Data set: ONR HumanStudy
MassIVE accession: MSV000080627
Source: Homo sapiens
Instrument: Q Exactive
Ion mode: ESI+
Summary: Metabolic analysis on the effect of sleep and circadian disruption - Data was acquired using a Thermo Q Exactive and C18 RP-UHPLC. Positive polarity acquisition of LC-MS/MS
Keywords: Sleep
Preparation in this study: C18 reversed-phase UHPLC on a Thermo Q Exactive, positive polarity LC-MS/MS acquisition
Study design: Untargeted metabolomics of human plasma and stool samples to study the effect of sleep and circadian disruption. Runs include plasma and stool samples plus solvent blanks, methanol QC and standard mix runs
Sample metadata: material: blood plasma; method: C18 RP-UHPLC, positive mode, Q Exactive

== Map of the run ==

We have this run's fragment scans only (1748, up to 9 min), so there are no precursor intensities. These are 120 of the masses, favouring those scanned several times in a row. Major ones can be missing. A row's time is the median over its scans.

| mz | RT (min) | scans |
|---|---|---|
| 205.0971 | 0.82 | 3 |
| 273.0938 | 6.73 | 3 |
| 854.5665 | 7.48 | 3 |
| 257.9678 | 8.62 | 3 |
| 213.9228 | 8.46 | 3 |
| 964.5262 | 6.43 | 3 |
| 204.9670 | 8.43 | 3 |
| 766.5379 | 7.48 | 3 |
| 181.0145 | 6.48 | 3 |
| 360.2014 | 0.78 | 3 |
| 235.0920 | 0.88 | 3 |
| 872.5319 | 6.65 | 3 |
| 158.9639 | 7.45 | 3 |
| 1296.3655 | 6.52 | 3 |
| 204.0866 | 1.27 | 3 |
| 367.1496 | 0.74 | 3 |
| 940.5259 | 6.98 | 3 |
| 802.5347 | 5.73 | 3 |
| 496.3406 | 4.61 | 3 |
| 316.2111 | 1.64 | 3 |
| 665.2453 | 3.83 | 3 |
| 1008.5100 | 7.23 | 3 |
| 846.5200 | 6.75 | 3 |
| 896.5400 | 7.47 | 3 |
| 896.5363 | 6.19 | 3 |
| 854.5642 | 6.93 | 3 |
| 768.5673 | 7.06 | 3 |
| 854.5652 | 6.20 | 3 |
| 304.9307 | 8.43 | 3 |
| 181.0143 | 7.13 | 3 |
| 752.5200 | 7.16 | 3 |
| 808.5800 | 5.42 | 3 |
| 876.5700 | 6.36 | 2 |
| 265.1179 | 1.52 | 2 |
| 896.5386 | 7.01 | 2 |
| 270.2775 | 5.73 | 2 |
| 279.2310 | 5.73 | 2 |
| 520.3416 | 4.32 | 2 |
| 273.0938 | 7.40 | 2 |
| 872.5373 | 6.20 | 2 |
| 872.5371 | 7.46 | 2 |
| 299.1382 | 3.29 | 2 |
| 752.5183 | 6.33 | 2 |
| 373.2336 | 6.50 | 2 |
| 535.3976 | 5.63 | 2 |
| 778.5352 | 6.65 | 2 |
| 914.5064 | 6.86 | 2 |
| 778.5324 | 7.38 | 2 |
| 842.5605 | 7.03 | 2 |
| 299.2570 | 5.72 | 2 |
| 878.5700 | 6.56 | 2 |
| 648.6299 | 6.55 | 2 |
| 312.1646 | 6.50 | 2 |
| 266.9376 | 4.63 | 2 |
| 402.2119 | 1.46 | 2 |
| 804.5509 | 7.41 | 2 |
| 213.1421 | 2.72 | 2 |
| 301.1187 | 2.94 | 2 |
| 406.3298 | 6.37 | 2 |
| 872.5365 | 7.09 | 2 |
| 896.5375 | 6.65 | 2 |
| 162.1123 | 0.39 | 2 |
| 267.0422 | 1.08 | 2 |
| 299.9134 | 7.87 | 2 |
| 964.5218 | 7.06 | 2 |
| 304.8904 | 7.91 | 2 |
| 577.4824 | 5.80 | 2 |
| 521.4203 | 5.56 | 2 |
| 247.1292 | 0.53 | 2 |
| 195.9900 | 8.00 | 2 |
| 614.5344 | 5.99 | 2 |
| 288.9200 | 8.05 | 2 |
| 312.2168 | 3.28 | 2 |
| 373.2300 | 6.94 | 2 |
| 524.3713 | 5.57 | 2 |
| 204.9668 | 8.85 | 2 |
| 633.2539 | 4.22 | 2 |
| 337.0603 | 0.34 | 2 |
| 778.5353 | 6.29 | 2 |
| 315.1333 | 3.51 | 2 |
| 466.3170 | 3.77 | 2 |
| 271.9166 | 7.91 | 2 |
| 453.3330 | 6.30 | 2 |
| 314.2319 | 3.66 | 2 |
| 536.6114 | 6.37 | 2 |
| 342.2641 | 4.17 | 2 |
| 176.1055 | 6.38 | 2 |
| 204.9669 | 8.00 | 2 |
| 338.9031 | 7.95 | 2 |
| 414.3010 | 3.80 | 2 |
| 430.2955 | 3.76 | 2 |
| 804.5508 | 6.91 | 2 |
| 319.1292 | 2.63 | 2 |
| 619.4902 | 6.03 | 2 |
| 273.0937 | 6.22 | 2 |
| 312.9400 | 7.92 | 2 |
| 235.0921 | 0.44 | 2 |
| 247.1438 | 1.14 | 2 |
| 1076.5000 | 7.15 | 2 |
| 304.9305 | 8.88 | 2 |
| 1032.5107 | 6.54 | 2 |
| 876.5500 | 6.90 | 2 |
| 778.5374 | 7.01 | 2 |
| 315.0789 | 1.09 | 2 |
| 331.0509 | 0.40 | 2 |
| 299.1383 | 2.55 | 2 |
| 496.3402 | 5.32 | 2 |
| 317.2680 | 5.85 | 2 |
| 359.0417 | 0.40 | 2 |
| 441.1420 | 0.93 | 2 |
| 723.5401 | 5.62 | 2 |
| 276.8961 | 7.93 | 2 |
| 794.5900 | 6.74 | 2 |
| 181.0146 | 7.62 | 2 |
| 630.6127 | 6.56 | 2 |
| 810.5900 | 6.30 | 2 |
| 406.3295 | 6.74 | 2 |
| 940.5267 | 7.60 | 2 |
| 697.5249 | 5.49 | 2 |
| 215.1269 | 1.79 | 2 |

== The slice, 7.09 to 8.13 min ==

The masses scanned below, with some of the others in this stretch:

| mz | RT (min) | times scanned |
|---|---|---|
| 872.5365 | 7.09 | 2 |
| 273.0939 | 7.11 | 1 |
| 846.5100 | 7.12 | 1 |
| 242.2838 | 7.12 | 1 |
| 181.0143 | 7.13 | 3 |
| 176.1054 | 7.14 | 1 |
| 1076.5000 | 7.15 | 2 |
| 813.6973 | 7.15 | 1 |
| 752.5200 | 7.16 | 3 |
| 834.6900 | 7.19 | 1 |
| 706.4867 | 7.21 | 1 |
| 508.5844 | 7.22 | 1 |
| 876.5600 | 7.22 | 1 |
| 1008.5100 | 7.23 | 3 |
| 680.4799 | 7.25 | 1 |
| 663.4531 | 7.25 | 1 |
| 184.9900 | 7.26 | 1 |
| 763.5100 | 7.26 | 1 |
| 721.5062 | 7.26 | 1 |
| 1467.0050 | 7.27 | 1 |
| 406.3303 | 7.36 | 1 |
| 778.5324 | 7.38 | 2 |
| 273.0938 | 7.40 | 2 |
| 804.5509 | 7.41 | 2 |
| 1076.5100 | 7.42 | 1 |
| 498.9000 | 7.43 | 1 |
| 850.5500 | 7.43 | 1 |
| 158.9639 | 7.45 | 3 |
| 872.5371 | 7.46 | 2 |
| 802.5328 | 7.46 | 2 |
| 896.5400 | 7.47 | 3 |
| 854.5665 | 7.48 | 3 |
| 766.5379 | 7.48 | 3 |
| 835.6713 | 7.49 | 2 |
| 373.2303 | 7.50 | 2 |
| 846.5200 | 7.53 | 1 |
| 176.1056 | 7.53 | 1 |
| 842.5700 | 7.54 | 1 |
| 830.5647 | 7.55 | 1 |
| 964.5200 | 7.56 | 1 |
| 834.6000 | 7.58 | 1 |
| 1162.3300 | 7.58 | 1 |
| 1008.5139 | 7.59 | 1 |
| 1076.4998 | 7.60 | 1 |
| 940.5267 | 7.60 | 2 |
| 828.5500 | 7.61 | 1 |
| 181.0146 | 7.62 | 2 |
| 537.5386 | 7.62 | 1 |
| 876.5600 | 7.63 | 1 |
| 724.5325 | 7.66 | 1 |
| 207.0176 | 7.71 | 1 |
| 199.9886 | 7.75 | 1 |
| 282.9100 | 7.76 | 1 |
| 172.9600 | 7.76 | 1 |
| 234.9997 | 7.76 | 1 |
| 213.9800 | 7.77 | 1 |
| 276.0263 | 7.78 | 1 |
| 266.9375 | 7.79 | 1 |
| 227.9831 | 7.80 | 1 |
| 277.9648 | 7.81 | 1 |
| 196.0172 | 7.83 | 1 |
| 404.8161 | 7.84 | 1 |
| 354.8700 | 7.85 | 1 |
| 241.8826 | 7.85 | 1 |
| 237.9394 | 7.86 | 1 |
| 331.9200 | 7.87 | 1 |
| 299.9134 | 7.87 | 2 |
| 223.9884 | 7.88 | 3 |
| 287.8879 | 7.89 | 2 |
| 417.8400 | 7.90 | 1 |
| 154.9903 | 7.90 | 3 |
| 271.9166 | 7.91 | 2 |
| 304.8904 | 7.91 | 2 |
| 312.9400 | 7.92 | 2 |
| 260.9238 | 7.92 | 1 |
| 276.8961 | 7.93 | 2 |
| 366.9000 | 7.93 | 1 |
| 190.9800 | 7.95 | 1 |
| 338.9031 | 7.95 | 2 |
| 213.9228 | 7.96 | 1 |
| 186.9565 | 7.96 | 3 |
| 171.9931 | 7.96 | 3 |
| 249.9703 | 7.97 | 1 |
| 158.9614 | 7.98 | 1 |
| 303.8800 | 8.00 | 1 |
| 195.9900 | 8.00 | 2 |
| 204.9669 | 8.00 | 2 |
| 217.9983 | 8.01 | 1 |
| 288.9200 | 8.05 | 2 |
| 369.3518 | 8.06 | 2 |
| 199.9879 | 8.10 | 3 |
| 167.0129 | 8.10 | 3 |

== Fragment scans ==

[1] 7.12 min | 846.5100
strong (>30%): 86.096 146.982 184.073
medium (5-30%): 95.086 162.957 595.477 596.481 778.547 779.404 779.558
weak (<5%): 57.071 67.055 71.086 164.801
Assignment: By mass alone: 95.086 C7H11+, 86.096 C5H12N+.

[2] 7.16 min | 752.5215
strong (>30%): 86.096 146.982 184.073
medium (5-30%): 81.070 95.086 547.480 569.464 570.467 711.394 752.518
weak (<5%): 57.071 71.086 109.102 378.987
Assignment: Ion formula probably C40H76NNaO8P+. (p = 0.89). Likely class: Glycerophospholipids.
Fragment ions: m/z 71.086 C5H11+ | m/z 81.070 C6H9+ | m/z 86.096 C5H12N+ | m/z 95.086 C7H11+ | m/z 146.982 C2H5NaO4P+ | m/z 752.518 C40H76NNaO8P+ precursor

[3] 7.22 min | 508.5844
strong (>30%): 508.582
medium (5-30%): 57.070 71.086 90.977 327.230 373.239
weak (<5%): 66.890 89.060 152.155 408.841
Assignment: By mass alone: 89.060 C4H9O2+, 71.086 C5H11+, 57.070 C4H9+.

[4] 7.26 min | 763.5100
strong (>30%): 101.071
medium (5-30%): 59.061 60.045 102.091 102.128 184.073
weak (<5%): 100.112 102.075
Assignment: By mass alone: 102.128 C6H16N+, 101.071 C4H9N2O+, 60.045 C2H6NO+, 59.061 C2H7N2+.

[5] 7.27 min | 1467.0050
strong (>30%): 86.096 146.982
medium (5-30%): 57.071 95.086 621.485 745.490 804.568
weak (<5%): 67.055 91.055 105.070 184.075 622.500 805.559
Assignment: By mass alone: 95.086 C7H11+, 86.096 C5H12N+, 57.071 C4H9+.

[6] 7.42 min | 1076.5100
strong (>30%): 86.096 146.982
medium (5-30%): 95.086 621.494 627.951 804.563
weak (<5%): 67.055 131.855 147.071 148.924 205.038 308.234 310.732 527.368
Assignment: By mass alone: 95.086 C7H11+, 86.096 C5H12N+.

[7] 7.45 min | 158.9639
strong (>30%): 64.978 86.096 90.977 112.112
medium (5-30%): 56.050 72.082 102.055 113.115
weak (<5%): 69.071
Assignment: Unknown.

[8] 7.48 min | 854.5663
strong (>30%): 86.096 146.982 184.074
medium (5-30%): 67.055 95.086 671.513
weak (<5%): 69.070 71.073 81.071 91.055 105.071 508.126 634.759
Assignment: Tentatively the lipid PC 40:7 (C48H82NO8P, [M+Na]+). (p = 0.60).
Fragment ions: m/z 67.055 C5H7+ | m/z 86.096 C5H12N+ | m/z 91.055 C7H7+ | m/z 95.086 C7H11+ | m/z 146.982 C2H5NaO4P+

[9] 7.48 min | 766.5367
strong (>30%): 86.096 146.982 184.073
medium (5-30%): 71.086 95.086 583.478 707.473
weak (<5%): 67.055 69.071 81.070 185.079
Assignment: Ion formula probably C41H78NNaO8P+. The call may need more than this one scan. (p = 0.72).
Fragment ions: m/z 69.071 C5H9+ | m/z 71.086 C5H11+ | m/z 86.096 C5H12N+ | m/z 95.086 C7H11+ | m/z 146.982 C2H5NaO4P+

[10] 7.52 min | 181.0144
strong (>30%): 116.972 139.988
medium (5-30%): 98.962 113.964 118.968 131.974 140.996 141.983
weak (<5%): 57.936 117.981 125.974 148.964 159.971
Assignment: Likely inorganic or metal-containing ion. (p = 0.80)

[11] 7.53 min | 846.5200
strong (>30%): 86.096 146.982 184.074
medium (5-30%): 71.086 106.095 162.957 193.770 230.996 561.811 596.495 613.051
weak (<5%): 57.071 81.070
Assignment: By mass alone: 86.096 C5H12N+, 71.086 C5H11+.

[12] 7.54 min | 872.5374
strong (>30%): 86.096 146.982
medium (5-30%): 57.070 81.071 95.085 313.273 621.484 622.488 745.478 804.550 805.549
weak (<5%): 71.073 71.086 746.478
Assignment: By mass alone: 95.085 C7H11+, 86.096 C5H12N+, 81.071 C6H9+, 57.070 C4H9+.

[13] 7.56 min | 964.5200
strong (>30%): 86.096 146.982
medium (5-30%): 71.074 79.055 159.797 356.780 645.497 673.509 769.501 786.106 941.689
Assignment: By mass alone: 86.096 C5H12N+, 79.055 C6H7+.

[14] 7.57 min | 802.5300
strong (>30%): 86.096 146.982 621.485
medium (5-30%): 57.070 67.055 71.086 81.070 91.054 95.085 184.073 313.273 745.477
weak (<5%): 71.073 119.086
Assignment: Ion C44H78NNaO8P+, likely [M+Na]+ of C44H78NO8P; structure open. (p = 0.77). Likely class: Glycerophospholipids. A better scan would help confirm this.
Fragment ions: m/z 57.070 C4H9+ | m/z 67.055 C5H7+ | m/z 71.086 C5H11+ | m/z 81.070 C6H9+ | m/z 86.096 C5H12N+ | m/z 91.054 C7H7+ | m/z 95.085 C7H11+ | m/z 146.982 C2H5NaO4P+ | m/z 313.273 C19H37O3+ | m/z 745.477 C41H71NaO8P+

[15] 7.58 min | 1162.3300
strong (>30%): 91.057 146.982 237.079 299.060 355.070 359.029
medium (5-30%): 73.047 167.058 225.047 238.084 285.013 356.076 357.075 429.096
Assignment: Likely siloxane background ion. (p = 0.95)

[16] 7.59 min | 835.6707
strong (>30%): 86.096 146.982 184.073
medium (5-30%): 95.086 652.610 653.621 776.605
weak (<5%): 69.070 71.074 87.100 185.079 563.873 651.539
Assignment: Ion formula probably C47H93N2NaO6P+. (p = 0.65).
Fragment ions: m/z 86.096 C5H12N+ | m/z 95.086 C7H11+ | m/z 146.982 C2H5NaO4P+

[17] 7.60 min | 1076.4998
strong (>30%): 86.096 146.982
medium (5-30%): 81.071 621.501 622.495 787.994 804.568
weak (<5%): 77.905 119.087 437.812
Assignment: By mass alone: 86.096 C5H12N+, 81.071 C6H9+.

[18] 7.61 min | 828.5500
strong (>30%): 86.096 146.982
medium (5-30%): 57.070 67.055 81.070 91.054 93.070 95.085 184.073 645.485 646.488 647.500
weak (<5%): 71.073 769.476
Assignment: Ion C46H80NNaO8P+, likely [M+Na]+ of C46H80NO8P; structure open. (p = 0.83). Likely class: Glycerophospholipids.
Fragment ions: m/z 57.070 C4H9+ | m/z 67.055 C5H7+ | m/z 81.070 C6H9+ | m/z 86.096 C5H12N+ | m/z 91.054 C7H7+ | m/z 93.070 C7H9+ | m/z 95.085 C7H11+ | m/z 146.982 C2H5NaO4P+ | m/z 769.476 C43H71NaO8P+

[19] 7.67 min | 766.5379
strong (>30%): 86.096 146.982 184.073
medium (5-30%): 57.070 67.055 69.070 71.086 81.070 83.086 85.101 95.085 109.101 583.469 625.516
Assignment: Composition C43H77NO8P+; not identified further. (p = 0.96). Likely class: Glycerophospholipids. A better scan would help confirm this.
Fragment ions: m/z 57.070 C4H9+ | m/z 67.055 C5H7+ | m/z 69.070 C5H9+ | m/z 71.086 C5H11+ | m/z 81.070 C6H9+ | m/z 83.086 C6H11+ | m/z 85.101 C6H13+ | m/z 86.096 C5H12N+ | m/z 95.085 C7H11+ | m/z 109.101 C8H13+ | m/z 184.073 C5H15NO4P+

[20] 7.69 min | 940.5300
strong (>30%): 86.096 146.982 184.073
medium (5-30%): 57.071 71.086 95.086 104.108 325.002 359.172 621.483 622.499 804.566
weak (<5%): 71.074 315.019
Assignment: By mass alone: 95.086 C7H11+, 86.096 C5H12N+, 71.086 C5H11+, 57.071 C4H9+.

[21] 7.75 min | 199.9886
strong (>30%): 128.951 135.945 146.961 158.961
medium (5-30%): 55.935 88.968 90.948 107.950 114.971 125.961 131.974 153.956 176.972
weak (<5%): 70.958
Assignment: Likely inorganic or metal-containing ion. (p = 0.80)

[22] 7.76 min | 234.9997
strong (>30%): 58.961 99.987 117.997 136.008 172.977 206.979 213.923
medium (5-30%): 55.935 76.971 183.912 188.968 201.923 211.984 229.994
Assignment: Likely inorganic or metal-containing ion. (p = 0.80)

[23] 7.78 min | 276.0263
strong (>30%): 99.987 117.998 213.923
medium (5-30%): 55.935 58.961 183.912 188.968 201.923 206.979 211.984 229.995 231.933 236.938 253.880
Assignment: Likely inorganic or metal-containing ion. (p = 0.80)

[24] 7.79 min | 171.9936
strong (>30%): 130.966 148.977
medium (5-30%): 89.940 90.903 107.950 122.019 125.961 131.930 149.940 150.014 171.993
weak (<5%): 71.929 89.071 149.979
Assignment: Likely inorganic or metal-containing ion. (p = 0.80)

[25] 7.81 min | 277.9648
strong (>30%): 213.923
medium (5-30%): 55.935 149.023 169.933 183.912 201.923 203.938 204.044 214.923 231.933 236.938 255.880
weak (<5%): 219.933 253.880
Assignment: Likely inorganic or metal-containing ion. (p = 0.80)

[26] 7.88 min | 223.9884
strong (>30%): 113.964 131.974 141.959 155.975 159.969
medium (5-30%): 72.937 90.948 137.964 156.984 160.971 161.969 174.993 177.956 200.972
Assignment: Likely inorganic or metal-containing ion. (p = 0.80)

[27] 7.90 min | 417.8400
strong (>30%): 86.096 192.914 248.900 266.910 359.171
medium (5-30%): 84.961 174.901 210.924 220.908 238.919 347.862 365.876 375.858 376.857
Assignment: Likely inorganic or metal-containing ion. (p = 0.80)

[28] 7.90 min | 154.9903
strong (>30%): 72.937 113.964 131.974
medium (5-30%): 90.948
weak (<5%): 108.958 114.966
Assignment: Likely inorganic or metal-containing ion. (p = 0.80)

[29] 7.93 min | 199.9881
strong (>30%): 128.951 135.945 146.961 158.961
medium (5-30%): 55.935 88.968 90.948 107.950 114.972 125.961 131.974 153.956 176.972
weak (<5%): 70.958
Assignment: Likely inorganic or metal-containing ion. (p = 0.80)

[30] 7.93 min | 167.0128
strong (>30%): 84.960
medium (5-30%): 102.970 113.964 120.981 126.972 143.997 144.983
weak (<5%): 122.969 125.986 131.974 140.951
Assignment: Likely inorganic or metal-containing ion. (p = 0.80)

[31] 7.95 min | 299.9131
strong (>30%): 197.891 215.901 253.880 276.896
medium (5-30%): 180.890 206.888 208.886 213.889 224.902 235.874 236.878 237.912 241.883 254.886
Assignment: Likely inorganic or metal-containing ion. (p = 0.80)

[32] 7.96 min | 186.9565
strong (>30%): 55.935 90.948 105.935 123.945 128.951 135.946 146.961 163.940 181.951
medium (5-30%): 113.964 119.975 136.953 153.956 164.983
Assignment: Likely inorganic or metal-containing ion. (p = 0.80)

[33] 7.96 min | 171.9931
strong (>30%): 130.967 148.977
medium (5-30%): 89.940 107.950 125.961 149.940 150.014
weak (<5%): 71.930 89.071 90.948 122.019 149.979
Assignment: Likely inorganic or metal-containing ion. (p = 0.80)

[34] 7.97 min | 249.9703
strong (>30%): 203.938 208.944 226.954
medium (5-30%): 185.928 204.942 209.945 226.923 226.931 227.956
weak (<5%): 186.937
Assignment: Likely inorganic or metal-containing ion. (p = 0.80)

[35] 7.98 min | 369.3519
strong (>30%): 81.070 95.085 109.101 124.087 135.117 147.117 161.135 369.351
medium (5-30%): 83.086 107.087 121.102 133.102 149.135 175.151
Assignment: Composition C27H45+; not identified further.

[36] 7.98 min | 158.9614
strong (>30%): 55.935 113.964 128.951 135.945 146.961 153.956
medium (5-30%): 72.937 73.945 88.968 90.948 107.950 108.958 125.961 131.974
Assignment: Likely salt cluster ion. (p = 0.80)

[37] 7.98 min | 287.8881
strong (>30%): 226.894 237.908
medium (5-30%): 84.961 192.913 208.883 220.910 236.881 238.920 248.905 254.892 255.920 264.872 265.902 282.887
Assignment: Likely inorganic or metal-containing ion. (p = 0.80)

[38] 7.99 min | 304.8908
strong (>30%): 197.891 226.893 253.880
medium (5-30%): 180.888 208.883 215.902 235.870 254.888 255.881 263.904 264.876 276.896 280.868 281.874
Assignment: Likely inorganic or metal-containing ion. (p = 0.80)

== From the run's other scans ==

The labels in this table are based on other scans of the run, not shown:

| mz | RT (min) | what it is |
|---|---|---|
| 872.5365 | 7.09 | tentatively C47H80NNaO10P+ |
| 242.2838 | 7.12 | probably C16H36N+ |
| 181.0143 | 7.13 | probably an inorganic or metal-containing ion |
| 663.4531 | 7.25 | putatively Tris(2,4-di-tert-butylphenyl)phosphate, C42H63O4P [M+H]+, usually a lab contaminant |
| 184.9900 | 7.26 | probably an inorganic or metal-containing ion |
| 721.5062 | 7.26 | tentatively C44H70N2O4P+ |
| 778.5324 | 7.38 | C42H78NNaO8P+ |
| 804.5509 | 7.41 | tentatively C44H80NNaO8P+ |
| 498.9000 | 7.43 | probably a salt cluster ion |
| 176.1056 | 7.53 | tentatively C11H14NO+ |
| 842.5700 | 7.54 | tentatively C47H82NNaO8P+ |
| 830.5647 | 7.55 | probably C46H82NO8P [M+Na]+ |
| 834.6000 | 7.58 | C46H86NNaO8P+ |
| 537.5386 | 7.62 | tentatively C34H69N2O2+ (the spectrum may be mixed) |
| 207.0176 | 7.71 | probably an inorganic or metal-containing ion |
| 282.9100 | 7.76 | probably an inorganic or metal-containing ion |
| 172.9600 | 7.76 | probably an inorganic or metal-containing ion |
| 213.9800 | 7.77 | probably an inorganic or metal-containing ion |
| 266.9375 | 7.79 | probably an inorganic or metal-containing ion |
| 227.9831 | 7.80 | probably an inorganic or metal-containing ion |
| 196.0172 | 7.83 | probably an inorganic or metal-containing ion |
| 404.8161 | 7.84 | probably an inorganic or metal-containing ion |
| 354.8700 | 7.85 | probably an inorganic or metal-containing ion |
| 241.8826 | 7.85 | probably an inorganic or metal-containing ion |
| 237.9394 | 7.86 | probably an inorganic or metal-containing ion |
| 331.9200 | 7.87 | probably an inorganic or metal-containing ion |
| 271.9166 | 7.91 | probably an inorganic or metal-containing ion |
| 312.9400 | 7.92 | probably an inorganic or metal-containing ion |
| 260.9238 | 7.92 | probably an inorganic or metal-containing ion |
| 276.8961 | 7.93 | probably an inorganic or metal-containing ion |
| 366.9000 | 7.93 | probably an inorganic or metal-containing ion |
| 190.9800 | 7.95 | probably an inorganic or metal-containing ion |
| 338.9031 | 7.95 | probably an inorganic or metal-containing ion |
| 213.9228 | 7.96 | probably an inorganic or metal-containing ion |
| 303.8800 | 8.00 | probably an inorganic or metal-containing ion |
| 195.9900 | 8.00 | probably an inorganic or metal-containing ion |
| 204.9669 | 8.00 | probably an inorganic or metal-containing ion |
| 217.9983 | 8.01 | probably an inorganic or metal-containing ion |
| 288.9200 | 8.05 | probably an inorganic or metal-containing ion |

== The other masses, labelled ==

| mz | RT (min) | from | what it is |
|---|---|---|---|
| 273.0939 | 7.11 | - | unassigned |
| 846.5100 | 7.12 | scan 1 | unassigned |
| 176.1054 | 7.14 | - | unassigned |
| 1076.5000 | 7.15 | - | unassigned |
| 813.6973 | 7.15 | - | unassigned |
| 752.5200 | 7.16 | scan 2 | tentatively C40H76NNaO8P+ |
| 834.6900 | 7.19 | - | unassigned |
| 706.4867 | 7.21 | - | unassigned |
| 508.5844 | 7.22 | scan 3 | unassigned |
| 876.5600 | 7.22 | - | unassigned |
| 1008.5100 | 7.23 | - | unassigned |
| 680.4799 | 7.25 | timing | probably [M+NH4]+ of the molecule that gives 663.4531 (putatively Tris(2,4-di-tert-butylphenyl)phosphate), usually a lab contaminant |
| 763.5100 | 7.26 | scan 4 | unassigned |
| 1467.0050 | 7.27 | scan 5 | unassigned |
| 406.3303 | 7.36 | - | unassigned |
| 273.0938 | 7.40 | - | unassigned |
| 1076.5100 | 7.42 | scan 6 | unassigned |
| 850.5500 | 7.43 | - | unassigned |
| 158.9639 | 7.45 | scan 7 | unassigned |
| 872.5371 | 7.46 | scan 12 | unassigned |
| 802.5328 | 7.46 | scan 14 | probably C44H78NO8P [M+Na]+ |
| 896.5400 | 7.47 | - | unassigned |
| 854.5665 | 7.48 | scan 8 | tentatively PC 40:7, C48H82NO8P [M+Na]+ |
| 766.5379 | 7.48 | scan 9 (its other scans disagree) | tentatively C41H78NNaO8P+ |
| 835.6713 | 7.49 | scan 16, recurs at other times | tentatively C47H93N2NaO6P+ (perhaps background, or a peak's tail) |
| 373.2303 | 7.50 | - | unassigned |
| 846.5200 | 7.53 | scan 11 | unassigned |
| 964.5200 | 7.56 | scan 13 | unassigned |
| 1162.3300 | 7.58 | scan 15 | probably a siloxane background ion |
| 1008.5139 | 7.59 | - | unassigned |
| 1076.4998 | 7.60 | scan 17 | unassigned |
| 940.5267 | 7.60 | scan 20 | unassigned |
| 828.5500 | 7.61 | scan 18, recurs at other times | probably C46H80NO8P [M+Na]+ (perhaps background, or a peak's tail) |
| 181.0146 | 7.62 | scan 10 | probably an inorganic or metal-containing ion |
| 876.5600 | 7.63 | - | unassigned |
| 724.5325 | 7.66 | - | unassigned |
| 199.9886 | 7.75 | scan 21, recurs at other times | probably an inorganic or metal-containing ion (perhaps background, or a peak's tail) |
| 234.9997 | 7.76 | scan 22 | probably an inorganic or metal-containing ion |
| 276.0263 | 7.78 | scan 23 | probably an inorganic or metal-containing ion |
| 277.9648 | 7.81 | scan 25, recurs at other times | probably an inorganic or metal-containing ion (perhaps background, or a peak's tail) |
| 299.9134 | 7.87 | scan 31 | probably an inorganic or metal-containing ion |
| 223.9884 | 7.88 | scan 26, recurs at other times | probably an inorganic or metal-containing ion (perhaps background, or a peak's tail) |
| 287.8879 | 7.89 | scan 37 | probably an inorganic or metal-containing ion |
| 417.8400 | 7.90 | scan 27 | probably an inorganic or metal-containing ion |
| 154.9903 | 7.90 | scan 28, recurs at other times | probably an inorganic or metal-containing ion (perhaps background, or a peak's tail) |
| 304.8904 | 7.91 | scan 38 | probably an inorganic or metal-containing ion |
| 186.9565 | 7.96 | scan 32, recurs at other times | probably an inorganic or metal-containing ion (perhaps background, or a peak's tail) |
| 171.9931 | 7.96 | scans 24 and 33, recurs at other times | probably an inorganic or metal-containing ion (perhaps background, or a peak's tail) |
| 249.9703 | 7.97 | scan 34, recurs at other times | probably an inorganic or metal-containing ion (perhaps background, or a peak's tail) |
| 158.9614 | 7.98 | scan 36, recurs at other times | probably a salt cluster ion (perhaps background, or a peak's tail) |
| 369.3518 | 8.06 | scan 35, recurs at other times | probably C27H45+ (perhaps background, or a peak's tail) |
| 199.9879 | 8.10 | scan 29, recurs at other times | probably an inorganic or metal-containing ion (perhaps background, or a peak's tail) |
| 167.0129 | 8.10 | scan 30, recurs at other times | probably an inorganic or metal-containing ion (perhaps background, or a peak's tail) |

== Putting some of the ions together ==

- At 7.25 min, 2 masses probably come from one molecule, putatively Tris(2,4-di-tert-butylphenyl)phosphate (C42H63O4P), usually a lab contaminant: 663.4531 [M+H]+ and 680.4799 [M+NH4]+.